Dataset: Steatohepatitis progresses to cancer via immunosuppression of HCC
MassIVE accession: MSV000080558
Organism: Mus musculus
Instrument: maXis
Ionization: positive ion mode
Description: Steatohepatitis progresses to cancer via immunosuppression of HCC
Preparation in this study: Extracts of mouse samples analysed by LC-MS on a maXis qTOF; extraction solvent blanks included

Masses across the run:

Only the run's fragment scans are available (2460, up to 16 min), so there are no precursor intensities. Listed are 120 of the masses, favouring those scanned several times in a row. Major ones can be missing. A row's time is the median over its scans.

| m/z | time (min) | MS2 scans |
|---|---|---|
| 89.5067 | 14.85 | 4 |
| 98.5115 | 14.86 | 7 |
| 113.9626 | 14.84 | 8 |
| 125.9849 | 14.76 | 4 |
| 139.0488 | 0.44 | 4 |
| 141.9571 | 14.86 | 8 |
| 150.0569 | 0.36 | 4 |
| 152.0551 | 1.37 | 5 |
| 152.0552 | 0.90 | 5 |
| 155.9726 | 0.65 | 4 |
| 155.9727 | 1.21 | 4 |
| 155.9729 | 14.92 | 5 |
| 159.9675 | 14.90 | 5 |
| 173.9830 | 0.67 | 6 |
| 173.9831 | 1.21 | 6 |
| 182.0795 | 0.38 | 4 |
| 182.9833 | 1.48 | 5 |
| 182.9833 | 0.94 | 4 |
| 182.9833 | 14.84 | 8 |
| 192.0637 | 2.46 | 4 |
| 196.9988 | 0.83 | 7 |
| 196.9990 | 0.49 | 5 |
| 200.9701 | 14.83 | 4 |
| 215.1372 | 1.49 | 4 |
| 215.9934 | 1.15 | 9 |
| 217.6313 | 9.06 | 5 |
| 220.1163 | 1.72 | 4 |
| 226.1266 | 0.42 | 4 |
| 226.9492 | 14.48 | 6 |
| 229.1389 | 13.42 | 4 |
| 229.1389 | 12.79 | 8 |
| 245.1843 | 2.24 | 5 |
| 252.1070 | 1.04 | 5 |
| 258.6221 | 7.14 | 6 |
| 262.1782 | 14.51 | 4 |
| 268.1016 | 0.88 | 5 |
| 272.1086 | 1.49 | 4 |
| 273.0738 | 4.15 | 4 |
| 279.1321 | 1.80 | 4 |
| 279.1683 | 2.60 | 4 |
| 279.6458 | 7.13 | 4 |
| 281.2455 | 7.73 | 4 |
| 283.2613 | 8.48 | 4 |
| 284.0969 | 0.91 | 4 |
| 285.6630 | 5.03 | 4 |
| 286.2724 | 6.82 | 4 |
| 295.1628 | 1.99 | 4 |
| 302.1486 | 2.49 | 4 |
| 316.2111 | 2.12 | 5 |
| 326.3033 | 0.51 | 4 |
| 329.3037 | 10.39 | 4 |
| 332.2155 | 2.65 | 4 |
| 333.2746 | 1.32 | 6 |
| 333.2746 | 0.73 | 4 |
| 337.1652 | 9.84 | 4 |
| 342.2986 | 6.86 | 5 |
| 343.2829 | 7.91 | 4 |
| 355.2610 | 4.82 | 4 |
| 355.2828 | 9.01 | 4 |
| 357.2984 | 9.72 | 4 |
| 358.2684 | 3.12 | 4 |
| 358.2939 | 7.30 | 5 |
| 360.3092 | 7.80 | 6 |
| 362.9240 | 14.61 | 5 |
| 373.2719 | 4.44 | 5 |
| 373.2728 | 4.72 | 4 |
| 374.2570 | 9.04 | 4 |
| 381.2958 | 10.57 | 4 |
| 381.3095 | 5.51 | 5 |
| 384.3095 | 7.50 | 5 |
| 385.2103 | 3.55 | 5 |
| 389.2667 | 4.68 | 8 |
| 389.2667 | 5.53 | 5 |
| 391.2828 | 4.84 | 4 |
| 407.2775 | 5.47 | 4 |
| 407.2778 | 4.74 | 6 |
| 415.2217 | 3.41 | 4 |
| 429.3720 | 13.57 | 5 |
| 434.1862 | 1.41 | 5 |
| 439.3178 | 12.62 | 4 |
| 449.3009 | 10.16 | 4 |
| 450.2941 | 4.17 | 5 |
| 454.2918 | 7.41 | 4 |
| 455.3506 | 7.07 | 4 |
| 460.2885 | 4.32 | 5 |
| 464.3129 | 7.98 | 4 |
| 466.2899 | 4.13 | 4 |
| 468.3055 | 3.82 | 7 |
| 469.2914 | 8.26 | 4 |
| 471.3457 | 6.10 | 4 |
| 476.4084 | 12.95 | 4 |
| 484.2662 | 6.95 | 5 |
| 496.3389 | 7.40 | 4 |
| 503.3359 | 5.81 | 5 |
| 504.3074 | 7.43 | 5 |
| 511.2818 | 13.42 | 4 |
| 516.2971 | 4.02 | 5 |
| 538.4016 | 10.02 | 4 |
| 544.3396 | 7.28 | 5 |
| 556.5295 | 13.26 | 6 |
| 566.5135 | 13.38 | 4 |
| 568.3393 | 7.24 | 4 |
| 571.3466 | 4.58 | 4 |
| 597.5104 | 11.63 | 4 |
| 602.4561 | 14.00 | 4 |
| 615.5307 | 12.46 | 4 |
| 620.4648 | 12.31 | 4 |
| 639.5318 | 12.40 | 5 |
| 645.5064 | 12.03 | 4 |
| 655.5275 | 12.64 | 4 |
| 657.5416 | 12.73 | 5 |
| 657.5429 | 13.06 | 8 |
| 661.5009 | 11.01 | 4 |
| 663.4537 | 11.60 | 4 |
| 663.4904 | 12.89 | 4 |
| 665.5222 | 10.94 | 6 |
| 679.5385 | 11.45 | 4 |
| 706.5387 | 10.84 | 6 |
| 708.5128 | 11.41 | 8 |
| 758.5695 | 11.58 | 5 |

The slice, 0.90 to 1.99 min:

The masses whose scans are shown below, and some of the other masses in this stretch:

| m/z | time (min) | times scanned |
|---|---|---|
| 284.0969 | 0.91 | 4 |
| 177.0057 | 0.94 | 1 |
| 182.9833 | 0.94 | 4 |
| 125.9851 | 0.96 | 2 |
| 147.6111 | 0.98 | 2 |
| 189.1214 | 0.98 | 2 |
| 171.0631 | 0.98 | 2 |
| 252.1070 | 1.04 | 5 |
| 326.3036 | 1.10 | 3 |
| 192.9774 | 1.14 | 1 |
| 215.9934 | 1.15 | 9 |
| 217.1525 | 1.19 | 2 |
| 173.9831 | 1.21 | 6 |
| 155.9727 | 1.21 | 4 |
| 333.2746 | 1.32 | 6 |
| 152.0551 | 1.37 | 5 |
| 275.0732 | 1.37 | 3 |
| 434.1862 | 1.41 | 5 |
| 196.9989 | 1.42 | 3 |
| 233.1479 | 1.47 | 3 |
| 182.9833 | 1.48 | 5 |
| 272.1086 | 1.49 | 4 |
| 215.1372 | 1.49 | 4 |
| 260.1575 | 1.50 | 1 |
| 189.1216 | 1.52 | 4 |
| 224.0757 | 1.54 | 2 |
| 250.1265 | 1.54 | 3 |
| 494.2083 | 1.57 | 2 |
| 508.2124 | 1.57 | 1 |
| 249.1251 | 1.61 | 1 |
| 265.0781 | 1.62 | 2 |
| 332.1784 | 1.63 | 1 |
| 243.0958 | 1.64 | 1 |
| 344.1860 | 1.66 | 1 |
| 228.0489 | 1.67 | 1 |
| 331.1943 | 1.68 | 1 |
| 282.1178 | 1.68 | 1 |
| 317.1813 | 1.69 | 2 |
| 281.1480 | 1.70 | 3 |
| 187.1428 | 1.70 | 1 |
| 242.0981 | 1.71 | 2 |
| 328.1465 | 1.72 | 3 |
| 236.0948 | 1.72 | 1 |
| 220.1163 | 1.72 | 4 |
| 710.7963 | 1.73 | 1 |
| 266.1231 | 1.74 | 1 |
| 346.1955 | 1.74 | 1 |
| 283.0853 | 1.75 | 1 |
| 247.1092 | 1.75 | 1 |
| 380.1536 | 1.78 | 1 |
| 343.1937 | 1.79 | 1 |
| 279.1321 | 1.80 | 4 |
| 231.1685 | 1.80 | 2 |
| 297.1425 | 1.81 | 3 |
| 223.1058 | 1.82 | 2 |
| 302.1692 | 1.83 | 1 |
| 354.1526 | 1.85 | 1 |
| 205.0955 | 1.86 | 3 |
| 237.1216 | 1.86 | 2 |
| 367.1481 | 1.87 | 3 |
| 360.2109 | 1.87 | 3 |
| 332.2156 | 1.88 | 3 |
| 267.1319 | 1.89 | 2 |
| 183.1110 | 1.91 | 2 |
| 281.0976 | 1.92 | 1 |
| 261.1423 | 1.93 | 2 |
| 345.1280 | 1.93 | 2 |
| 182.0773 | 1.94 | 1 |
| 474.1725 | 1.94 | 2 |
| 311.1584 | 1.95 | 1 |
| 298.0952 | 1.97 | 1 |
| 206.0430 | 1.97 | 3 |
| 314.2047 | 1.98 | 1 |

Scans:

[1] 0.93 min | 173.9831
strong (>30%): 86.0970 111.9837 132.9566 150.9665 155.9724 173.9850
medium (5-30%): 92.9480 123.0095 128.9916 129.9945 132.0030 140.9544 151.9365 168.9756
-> Mass differences fit H2O to 155.9724. No confident formula. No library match.

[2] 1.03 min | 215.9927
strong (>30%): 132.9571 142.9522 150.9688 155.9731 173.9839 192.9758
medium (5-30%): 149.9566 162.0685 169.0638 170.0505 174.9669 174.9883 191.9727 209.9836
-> Likely inorganic or metal-containing ion. A better scan would help confirm this. Confidence 0.73.

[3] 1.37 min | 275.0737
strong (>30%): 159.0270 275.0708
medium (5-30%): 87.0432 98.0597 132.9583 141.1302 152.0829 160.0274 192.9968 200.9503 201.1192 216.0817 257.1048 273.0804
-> Ion C10H12N4NaO4+, likely [M+Na]+ of C10H12N4O4; structure open. This ion alone may not settle the call. Confidence 0.92.
Assigned peaks: 87.0432 = C4H7O2+; 98.0597 = C5H8NO+; 159.0270 = C5H4N4NaO+; 275.0708 = C10H12N4NaO4+ precursor

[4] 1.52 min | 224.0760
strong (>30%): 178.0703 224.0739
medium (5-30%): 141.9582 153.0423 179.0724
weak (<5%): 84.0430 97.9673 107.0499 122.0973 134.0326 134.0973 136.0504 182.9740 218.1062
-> Ion C8H10N5O3+, likely [M+H]+ of C8H9N5O3; structure open. A better scan would help confirm this. Confidence 0.90.
Assigned peaks: 84.0430 = C4H6NO+; 134.0326 = C6H4N3O+ (C2H6N2O2 lost); 136.0504 = C6H6N3O+ (C2H4N2O2 lost); 178.0703 = C7H8N5O+ (CH2O2 lost); 224.0739 = C8H10N5O3+ precursor
Possible structures for C8H9N5O3 [M+H]+ (probability): 2-[(6-oxo-1,7-dihydropurin-2-yl)amino]propanoic acid, CC(Nc1nc2nc[nH]c2c(=O)[nH]1)C(=O)O: 37%; other: 63%

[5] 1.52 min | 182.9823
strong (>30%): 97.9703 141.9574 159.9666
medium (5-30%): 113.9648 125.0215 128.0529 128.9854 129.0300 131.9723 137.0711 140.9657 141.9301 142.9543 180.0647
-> Likely inorganic or metal-containing ion. Confidence 0.80.

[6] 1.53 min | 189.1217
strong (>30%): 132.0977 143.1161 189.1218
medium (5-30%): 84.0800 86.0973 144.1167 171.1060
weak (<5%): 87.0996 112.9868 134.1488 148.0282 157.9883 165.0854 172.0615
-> Composition C8H17N2O3+; not identified further. A better scan would help confirm this.

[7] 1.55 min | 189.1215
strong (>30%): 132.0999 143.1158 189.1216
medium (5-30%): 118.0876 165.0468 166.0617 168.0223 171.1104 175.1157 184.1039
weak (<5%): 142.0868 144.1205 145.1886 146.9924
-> Ion C8H17N2O3+, likely [M+H]+ of C8H16N2O3; structure open. Confidence 0.93. Class: Carboxylic acids and derivatives.
Assigned peaks: 132.0999 = C6H14NO2+ (C2H3NO lost); 143.1158 = C7H15N2O+ (CH2O2 lost); 171.1104 = C8H15N2O2+ (H2O lost); 189.1216 = C8H17N2O3+ precursor
Possible structures for C8H16N2O3 [M+H]+ (probability): Gly-Leu, CC(C)CC(NC(=O)CN)C(=O)O: 26%; Gly-Ile, CCC(C)C(NC(=O)CN)C(=O)O: 4%; other: 70%

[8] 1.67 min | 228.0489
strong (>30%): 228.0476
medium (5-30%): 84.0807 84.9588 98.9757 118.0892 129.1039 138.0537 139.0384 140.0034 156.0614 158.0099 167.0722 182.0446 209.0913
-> Best ion formula, uncertain: C9H10NO6+.

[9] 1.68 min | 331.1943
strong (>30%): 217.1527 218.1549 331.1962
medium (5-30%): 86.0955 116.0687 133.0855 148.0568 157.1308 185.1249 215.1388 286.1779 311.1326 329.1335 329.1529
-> Ion C14H27N4O5+, likely [M+H]+ of C14H26N4O5; structure open. A better scan would help confirm this. Confidence 0.72.
Assigned peaks: 86.0955 = C5H12N+; 116.0687 = C5H10NO2+; 133.0855 = C6H13O3+; 157.1308 = C8H17N2O+; 215.1388 = C10H19N2O3+; 217.1527 = C10H21N2O3+; 331.1962 = C14H27N4O5+ precursor

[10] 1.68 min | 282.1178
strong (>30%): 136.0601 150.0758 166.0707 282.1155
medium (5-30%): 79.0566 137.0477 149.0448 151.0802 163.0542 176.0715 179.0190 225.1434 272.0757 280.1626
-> Best ion formula, uncertain: C11H16N5O4+. Confidence 0.68.
Assigned peaks: 136.0601 = C5H6N5+; 149.0448 = C6H5N4O+; 150.0758 = C6H8N5+; 166.0707 = C6H8N5O+; 282.1155 = C11H16N5O4+ precursor

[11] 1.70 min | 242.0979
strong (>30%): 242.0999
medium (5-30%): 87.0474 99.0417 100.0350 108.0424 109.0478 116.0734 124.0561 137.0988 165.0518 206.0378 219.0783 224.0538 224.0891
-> Best ion formula, uncertain: C9H17NNaO5+. This ion alone may not settle the call.

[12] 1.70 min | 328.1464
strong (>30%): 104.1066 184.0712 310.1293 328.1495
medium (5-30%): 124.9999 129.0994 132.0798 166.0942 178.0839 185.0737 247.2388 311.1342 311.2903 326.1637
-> Mass differences fit C6H10O5 to 166.0942. Low-mass fragments fit 132.0798 C9H10N+, 104.1066 C5H14NO+. Possible markers: 104.1066 (choline). No confident formula. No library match.

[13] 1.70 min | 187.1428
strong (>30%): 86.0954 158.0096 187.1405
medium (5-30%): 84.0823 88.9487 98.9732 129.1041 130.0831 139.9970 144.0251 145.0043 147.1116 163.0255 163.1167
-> Low-mass fragments fit 86.0954 C5H12N+. Possible markers: 86.0954 (leucine or isoleucine immonium). No confident formula. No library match.

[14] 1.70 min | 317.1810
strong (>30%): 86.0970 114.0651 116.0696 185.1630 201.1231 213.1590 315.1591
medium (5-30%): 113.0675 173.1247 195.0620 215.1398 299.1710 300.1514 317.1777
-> Ion C13H25N4O5+, likely [M+H]+ of C13H24N4O5; structure open. A better scan would help confirm this. Confidence 0.89.
Assigned peaks: 86.0970 = C5H12N+; 114.0651 = C4H8N3O+; 116.0696 = C5H10NO2+; 185.1630 = C10H21N2O+; 195.0620 = C10H11O4+; 201.1231 = C9H17N2O3+; 213.1590 = C11H21N2O2+; 299.1710 = C13H23N4O4+ (H2O lost); 300.1514 = C13H22N3O5+ (NH3 lost); 317.1777 = C13H25N4O5+ precursor

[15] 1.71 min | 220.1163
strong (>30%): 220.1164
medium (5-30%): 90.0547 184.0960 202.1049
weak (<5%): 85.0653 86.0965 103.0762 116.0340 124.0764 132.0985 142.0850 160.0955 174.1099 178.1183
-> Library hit: pantothenic acid; C9H17NO5; [M+H]+; CC(C)(CO)C(O)C(=O)NCCC(=O)O. (Organic oxygen compounds / Organooxygen compounds).
Assigned peaks: 85.0653 = C5H9O+; 90.0547 = C3H8NO2+; 116.0340 = C4H6NO3+ (*C(=O)NCCC(=O)O); 142.0850 = C7H12NO2+ (C2H6O3 lost); 160.0955 = C7H14NO3+ (*CNC(=O)C(O)C(C)(C)CO); 174.1099 = C8H16NO3+ (CH2O2 lost); 184.0960 = C9H14NO3+ (2 H2O lost); 202.1049 = C9H16NO4+ (H2O lost); 220.1164 = C9H18NO5+ precursor

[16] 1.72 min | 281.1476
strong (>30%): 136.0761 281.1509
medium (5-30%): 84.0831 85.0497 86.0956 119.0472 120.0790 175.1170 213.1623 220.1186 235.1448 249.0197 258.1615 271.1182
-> Low-mass fragments fit 86.0956 C5H12N+. Possible markers: 86.0956 (leucine or isoleucine immonium). No confident formula. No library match.

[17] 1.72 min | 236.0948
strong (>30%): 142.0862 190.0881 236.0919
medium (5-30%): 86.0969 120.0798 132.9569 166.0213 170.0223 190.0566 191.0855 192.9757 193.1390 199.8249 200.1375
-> Composition C9H18NO4S+; not identified further. A better scan would help confirm this.

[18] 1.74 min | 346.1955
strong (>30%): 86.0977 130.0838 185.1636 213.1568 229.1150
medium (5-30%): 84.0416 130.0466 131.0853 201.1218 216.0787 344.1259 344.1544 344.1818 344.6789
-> Low-mass fragments fit 131.0853 C10H11+. Ranked ion formulas (unconfirmed): C15H28N3O6+ 0.10. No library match.

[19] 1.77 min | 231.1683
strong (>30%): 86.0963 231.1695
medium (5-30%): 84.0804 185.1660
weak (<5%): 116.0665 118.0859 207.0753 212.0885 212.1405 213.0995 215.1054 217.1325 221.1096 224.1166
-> Ion C11H23N2O3+, likely [M+H]+ of C11H22N2O3; structure open. Confidence 0.92. Class: Carboxylic acids and derivatives. A better scan would help confirm this.
Assigned peaks: 84.0804 = C5H10N+; 86.0963 = C5H12N+; 231.1695 = C11H23N2O3+ precursor

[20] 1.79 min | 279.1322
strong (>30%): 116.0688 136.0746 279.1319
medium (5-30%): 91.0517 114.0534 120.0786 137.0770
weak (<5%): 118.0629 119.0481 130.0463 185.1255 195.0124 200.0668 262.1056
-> Level 3: C14H18N2O4 | [M+H]+ | tyrosyl-proline or isomer | c1cc(O)ccc1CC(N)C(=O)N1CCCC1C(=O)O. Compound class: Organic acids and derivatives > Carboxylic acids and derivatives.
Assigned peaks: 114.0534 = C5H8NO2+; 116.0688 = C5H10NO2+; 119.0481 = C8H7O+; 120.0786 = C8H10N+; 136.0746 = C8H10NO+; 262.1056 = C14H16NO4+ (NH3 lost); 279.1319 = C14H19N2O4+ precursor

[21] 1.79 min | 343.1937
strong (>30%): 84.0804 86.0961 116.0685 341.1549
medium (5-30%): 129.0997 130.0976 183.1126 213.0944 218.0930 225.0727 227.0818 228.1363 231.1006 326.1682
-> Low-mass fragments fit 116.0685 C5H10NO2+, 86.0961 C5H12N+, 84.0804 C5H10N+. Possible markers: 86.0961 (leucine or isoleucine immonium), 84.0804 (lysine or pipecolate immonium). No confident formula. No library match.

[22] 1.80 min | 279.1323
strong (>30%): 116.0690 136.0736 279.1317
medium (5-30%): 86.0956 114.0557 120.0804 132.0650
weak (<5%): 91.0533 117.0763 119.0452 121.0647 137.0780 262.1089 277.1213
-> Formula C14H18N2O4, ion [M+H]+. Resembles tyrosyl-proline (N1(C(=O)C(N)Cc2ccc(O)cc2)CCCC1C(=O)O) but not peak for peak; possibly an isomer. Compound class: Organic acids and derivatives / Carboxylic acids and derivatives.
Assigned peaks: 86.0956 = C5H12N+; 91.0533 = C7H7+; 116.0690 = C5H10NO2+; 119.0452 = C3H7N2O3+; 120.0804 = C8H10N+; 121.0647 = C8H9O+; 132.0650 = C5H10NO3+; 136.0736 = C8H10NO+; 279.1317 = C14H19N2O4+ precursor

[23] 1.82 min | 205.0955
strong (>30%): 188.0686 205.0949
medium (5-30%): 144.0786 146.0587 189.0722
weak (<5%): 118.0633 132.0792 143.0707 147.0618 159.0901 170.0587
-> Tryptophan, C11H12N2O2, [M+H]+, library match (level 2). SMILES NC(Cc1c[nH]c2ccccc12)C(=O)O Alternative with the same formula: O=C(O)CNCc1c[nH]c2ccccc12. Belongs to Organoheterocyclic compounds / Indoles and derivatives.
Assigned peaks: 118.0633 = C8H8N+ (C3H5NO2 lost); 132.0792 = C9H10N+ (C2H3NO2 lost); 144.0786 = C10H10N+ (CH3NO2 lost); 146.0587 = C9H8NO+ (C2H5NO lost); 159.0901 = C10H11N2+ (CH2O2 lost); 170.0587 = C11H8NO+ (H2O + NH3 lost); 188.0686 = C11H10NO2+ (NH3 lost); 205.0949 = C11H13N2O2+ precursor

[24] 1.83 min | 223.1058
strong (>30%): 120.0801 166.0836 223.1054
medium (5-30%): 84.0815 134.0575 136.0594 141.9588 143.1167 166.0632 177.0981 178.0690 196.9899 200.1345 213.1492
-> [M+H]+ of C11H14N2O3; a weak lead is Glycyl-phenylalanine, NCC(=O)NC(Cc1ccccc1)C(=O)O or something close to it. Confidence 0.58. Class: Carboxylic acids and derivatives.
Assigned peaks: 84.0815 = C5H10N+; 120.0801 = C8H10N+; 134.0575 = C8H8NO+ (C3H7NO2 lost); 166.0836 = C9H12NO2+ (C2H3NO lost); 223.1054 = C11H15N2O3+ precursor

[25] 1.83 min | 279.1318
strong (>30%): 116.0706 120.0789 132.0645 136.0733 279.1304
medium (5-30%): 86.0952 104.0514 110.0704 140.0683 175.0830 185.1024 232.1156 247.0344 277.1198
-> [M+H]+ of C14H18N2O4; a weak lead is tyrosyl-proline, NC(Cc1ccc(O)cc1)C(=O)N1CCCC1C(=O)O or something close to it. A better scan would help confirm this. Confidence 0.68.
Assigned peaks: 86.0952 = C5H12N+; 116.0706 = C5H10NO2+; 120.0789 = C8H10N+; 132.0645 = C5H10NO3+; 136.0733 = C8H10NO+; 140.0683 = C7H10NO2+; 279.1304 = C14H19N2O4+ precursor
Possible structures for C14H18N2O4 [M+H]+ (probability): tyrosyl-proline, NC(Cc1ccc(O)cc1)C(=O)N1CCCC1C(=O)O: 35%; other: 65%

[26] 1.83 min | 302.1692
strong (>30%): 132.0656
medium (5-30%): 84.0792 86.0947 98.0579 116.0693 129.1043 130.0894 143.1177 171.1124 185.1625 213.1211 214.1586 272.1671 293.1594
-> Low-mass fragments fit 143.1177 C7H15N2O+, 116.0693 C5H10NO2+, 86.0947 C5H12N+, 84.0792 C5H10N+. Possible markers: 86.0947 (leucine or isoleucine immonium), 84.0792 (lysine or pipecolate immonium). Ranked ion formulas (unconfirmed): C13H24N3O5+ 0.19. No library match.

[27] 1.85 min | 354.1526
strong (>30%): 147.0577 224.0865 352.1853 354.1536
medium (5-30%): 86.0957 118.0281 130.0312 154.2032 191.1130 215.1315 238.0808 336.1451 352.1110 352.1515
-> Low-mass fragments fit 86.0957 C5H12N+. Possible markers: 86.0957 (leucine or isoleucine immonium). No confident formula. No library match.

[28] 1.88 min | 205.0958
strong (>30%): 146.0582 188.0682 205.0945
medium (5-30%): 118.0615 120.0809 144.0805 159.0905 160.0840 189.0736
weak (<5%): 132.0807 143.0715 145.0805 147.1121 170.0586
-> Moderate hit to Tryptophan, NC(Cc1c[nH]c2ccccc12)C(=O)O; C11H12N2O2 as [M+H]+. The formula is firmer than the structure. Could also be O=C(O)CNCc1c[nH]c2ccccc12. (Organoheterocyclic compounds / Indoles and derivatives).
Assigned peaks: 132.0807 = C9H10N+ (C2H3NO2 lost); 144.0805 = C10H10N+ (CH3NO2 lost); 146.0582 = C9H8NO+ (C2H5NO lost); 159.0905 = C10H11N2+ (CH2O2 lost); 170.0586 = C11H8NO+ (H2O + NH3 lost); 188.0682 = C11H10NO2+ (NH3 lost)

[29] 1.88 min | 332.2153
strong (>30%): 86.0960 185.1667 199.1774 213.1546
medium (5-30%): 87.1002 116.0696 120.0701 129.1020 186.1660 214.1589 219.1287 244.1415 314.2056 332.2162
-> Ion C15H30N3O5+, likely [M+H]+ of C15H29N3O5; structure open. Confidence 0.93. Class: Polypeptides. A better scan would help confirm this.
Assigned peaks: 86.0960 = C5H12N+; 116.0696 = C5H10NO2+; 129.1020 = C6H13N2O+; 199.1774 = C11H23N2O+; 244.1415 = C14H18N3O+; 314.2056 = C15H28N3O4+ (H2O lost); 332.2162 = C15H30N3O5+ precursor
Possible structures for C15H29N3O5 [M+H]+ (probability): Ile-Val-Thr, CCC(C)C(N)C(=O)NC(C(=O)NC(C(=O)O)C(C)O)C(C)C: 24%; Leu-Val-Thr, CC(C)CC(N)C(=O)NC(C(=O)NC(C(=O)O)C(C)O)C(C)C: 19%; other: 57%

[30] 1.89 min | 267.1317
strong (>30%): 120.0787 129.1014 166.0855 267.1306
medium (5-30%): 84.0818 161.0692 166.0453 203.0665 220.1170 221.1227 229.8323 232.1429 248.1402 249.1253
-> Best ion formula, uncertain: C13H19N2O4+. A better scan would help confirm this.

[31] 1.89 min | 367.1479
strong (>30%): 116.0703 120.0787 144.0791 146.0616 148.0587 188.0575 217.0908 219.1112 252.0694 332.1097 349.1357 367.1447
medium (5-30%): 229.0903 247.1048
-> Ion C17H23N2O7+, likely [M+H]+ of C17H22N2O7; structure open. A better scan would help confirm this. Confidence 0.75.
Assigned peaks: 116.0703 = C5H10NO2+; 120.0787 = C8H10N+; 144.0791 = C10H10N+; 148.0587 = C5H10NO4+; 219.1112 = C12H15N2O2+; 247.1048 = C13H15N2O3+; 332.1097 = C17H18NO6+ (H2O + NH3 lost); 349.1357 = C17H21N2O6+ (H2O lost); 367.1447 = C17H23N2O7+ precursor
Possible structures for C17H22N2O7 [M+H]+ (probability): 1-beta-D-Glucopyranosyl-L-tryptophan, NC(Cc1cn(C2OC(CO)C(O)C(O)C2O)c2ccccc12)C(=O)O: 30%; other: 70%

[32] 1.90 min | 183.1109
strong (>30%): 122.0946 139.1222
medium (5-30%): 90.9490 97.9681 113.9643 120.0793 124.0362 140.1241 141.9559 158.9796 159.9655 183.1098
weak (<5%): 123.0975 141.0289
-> Best ion formula, uncertain: C9H15N2O2+. A better scan would help confirm this. Confidence 0.68.
Assigned peaks: 120.0793 = C8H10N+ (CH5NO2 lost); 122.0946 = C8H12N+ (CH3NO2 lost); 139.1222 = C8H15N2+ (CO2 lost); 183.1098 = C9H15N2O2+ precursor
Possible structures for C9H14N2O2 [M+H]+ (probability): AR-R17779, O=C1NCC2(CN3CCC2CC3)O1: 24%; other: 76%

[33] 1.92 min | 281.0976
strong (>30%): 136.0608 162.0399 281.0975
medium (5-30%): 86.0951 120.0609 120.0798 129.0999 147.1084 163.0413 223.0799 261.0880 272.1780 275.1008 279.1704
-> Ion C10H13N6O4+, likely [M+H]+ of C10H12N6O4; structure open. Confidence 0.83.
Assigned peaks: 162.0399 = C6H4N5O+; 223.0799 = C9H11N4O3+ (CH2N2O lost); 281.0975 = C10H13N6O4+ precursor

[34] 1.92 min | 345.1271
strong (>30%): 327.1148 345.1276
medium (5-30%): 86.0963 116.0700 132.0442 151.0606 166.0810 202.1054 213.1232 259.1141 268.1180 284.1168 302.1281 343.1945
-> Mass differences fit H2O to 327.1148. Low-mass fragments fit 116.0700 C5H10NO2+, 86.0963 C5H12N+. Possible markers: 86.0963 (leucine or isoleucine immonium). No confident formula. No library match.

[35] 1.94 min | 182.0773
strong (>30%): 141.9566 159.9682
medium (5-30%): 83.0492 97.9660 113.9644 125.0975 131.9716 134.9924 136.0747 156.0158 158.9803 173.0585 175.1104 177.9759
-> Likely inorganic or metal-containing ion. Confidence 0.80.

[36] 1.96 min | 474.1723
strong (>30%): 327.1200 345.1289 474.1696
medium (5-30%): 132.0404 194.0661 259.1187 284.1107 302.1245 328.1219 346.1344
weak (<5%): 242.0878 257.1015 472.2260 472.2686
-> Likely Folinic acid, Nc1nc(=O)c2c([nH]1)NCC(CNc1ccc(C(=O)NC(CCC(=O)O)C(=O)O)cc1)N2C=O (C20H23N7O7, [M+H]+). Confidence 0.72. Class: Carboxylic acids and derivatives.
Assigned peaks: 194.0661 = C7H8N5O2+ (*C1CNc2[nH]c(N)nc(=O)c2N1C=O); 345.1289 = C15H17N6O4+; 474.1696 = C20H24N7O7+ precursor
Possible structures for C20H23N7O7 [M+H]+ (probability): Folinic acid, Nc1nc(=O)c2c([nH]1)NCC(CNc1ccc(C(=O)NC(CCC(=O)O)C(=O)O)cc1)N2C=O: 72%; CN1C(=O)c2nc(N)nc(=O)n2CC1CNc1ccc(C(=O)NC(CCC(=O)O)C(=O)O)cc1: 5%; 10-Formyltetrahydrofolate, Nc1nc2c(c(=O)[nH]1)NC(CN(C=O)c1ccc(C(=O)NC(CCC(=O)O)C(=O)O)cc1)CN2: 3%; other: 20%

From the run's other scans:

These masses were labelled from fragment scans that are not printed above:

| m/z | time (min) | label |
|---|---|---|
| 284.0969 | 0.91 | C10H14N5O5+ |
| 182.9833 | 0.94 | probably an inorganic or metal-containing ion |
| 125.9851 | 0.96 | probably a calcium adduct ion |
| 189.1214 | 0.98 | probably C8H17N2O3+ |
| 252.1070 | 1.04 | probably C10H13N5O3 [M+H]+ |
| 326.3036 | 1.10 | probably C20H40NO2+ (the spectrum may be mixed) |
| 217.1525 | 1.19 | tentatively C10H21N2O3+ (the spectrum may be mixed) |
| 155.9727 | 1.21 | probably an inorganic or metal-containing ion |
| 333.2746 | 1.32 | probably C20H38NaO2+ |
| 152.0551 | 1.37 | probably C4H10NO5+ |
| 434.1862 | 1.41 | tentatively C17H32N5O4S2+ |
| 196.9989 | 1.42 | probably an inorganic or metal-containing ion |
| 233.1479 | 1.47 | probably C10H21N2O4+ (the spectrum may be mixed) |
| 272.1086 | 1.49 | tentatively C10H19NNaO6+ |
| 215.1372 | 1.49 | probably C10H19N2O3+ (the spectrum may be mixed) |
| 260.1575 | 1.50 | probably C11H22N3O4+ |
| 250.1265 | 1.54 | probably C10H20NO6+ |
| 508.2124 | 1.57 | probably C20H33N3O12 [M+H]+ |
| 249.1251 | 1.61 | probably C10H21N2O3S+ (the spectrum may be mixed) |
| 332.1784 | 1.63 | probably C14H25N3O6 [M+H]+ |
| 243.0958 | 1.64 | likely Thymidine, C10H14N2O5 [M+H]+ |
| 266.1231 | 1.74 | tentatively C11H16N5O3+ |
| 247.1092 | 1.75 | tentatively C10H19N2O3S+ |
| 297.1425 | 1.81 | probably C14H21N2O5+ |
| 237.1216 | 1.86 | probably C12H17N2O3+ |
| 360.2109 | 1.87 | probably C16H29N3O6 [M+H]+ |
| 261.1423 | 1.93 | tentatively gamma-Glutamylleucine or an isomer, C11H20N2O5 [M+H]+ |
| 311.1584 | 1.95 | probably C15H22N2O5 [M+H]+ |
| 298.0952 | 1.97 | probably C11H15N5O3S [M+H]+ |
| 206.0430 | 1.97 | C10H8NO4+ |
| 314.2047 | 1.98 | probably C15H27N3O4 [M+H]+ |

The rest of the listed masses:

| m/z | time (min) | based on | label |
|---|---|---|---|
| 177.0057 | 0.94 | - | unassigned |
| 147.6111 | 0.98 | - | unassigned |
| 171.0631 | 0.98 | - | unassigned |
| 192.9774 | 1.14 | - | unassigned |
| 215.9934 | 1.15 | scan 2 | probably an inorganic or metal-containing ion |
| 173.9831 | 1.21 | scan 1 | unassigned |
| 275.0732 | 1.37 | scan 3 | probably C10H12N4O4 [M+Na]+ |
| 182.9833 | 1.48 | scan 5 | probably an inorganic or metal-containing ion |
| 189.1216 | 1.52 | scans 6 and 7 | probably C8H16N2O3 [M+H]+ |
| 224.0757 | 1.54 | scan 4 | probably C8H9N5O3 [M+H]+ |
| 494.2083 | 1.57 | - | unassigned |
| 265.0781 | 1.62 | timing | probably [M+Na]+ of the molecule that gives 243.0958 (likely Thymidine) |
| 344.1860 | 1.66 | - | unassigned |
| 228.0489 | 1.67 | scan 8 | tentatively C9H10NO6+ |
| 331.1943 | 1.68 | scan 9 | probably C14H26N4O5 [M+H]+ |
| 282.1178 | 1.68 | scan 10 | tentatively C11H16N5O4+ |
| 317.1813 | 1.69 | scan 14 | probably C13H24N4O5 [M+H]+ |
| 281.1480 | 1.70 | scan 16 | unassigned |
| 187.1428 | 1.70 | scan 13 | unassigned |
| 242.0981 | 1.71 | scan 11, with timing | probably [M+Na]+ of the molecule that gives 220.1163 (putatively pantothenic acid) |
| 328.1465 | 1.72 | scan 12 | unassigned |
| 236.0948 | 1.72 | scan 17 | probably C9H18NO4S+ |
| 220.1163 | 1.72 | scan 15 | putatively pantothenic acid, C9H17NO5 [M+H]+ |
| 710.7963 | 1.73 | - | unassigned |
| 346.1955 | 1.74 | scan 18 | unassigned |
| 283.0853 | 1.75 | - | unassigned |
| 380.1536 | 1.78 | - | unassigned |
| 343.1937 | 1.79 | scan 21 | unassigned |
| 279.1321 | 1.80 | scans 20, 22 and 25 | tentatively tyrosyl-proline or an isomer, C14H18N2O4 [M+H]+ |
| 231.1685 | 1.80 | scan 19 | probably C11H22N2O3 [M+H]+ |
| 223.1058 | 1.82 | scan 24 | tentatively Glycyl-phenylalanine or an isomer, C11H14N2O3 [M+H]+ |
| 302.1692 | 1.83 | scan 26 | unassigned |
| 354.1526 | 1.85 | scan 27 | unassigned |
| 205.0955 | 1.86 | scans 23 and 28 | putatively Tryptophan or an isomer, C11H12N2O2 [M+H]+ |
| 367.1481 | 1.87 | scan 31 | probably C17H22N2O7 [M+H]+ |
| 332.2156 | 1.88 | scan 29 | probably C15H29N3O5 [M+H]+ |
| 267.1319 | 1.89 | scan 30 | tentatively C13H19N2O4+ |
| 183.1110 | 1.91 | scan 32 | tentatively C9H15N2O2+ |
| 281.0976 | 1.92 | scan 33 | probably C10H12N6O4 [M+H]+ |
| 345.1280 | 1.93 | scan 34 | unassigned |
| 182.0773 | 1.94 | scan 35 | probably an inorganic or metal-containing ion |
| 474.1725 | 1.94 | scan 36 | likely Folinic acid, C20H23N7O7 [M+H]+ |

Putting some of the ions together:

- At 1.64 min, 2 masses probably come from one molecule, likely Thymidine (C10H14N2O5): 243.0958 [M+H]+ and 265.0781 [M+Na]+.
- At 1.72 min, 2 masses probably come from one molecule, putatively pantothenic acid (C9H17NO5): 220.1163 [M+H]+ and 242.0981 [M+Na]+.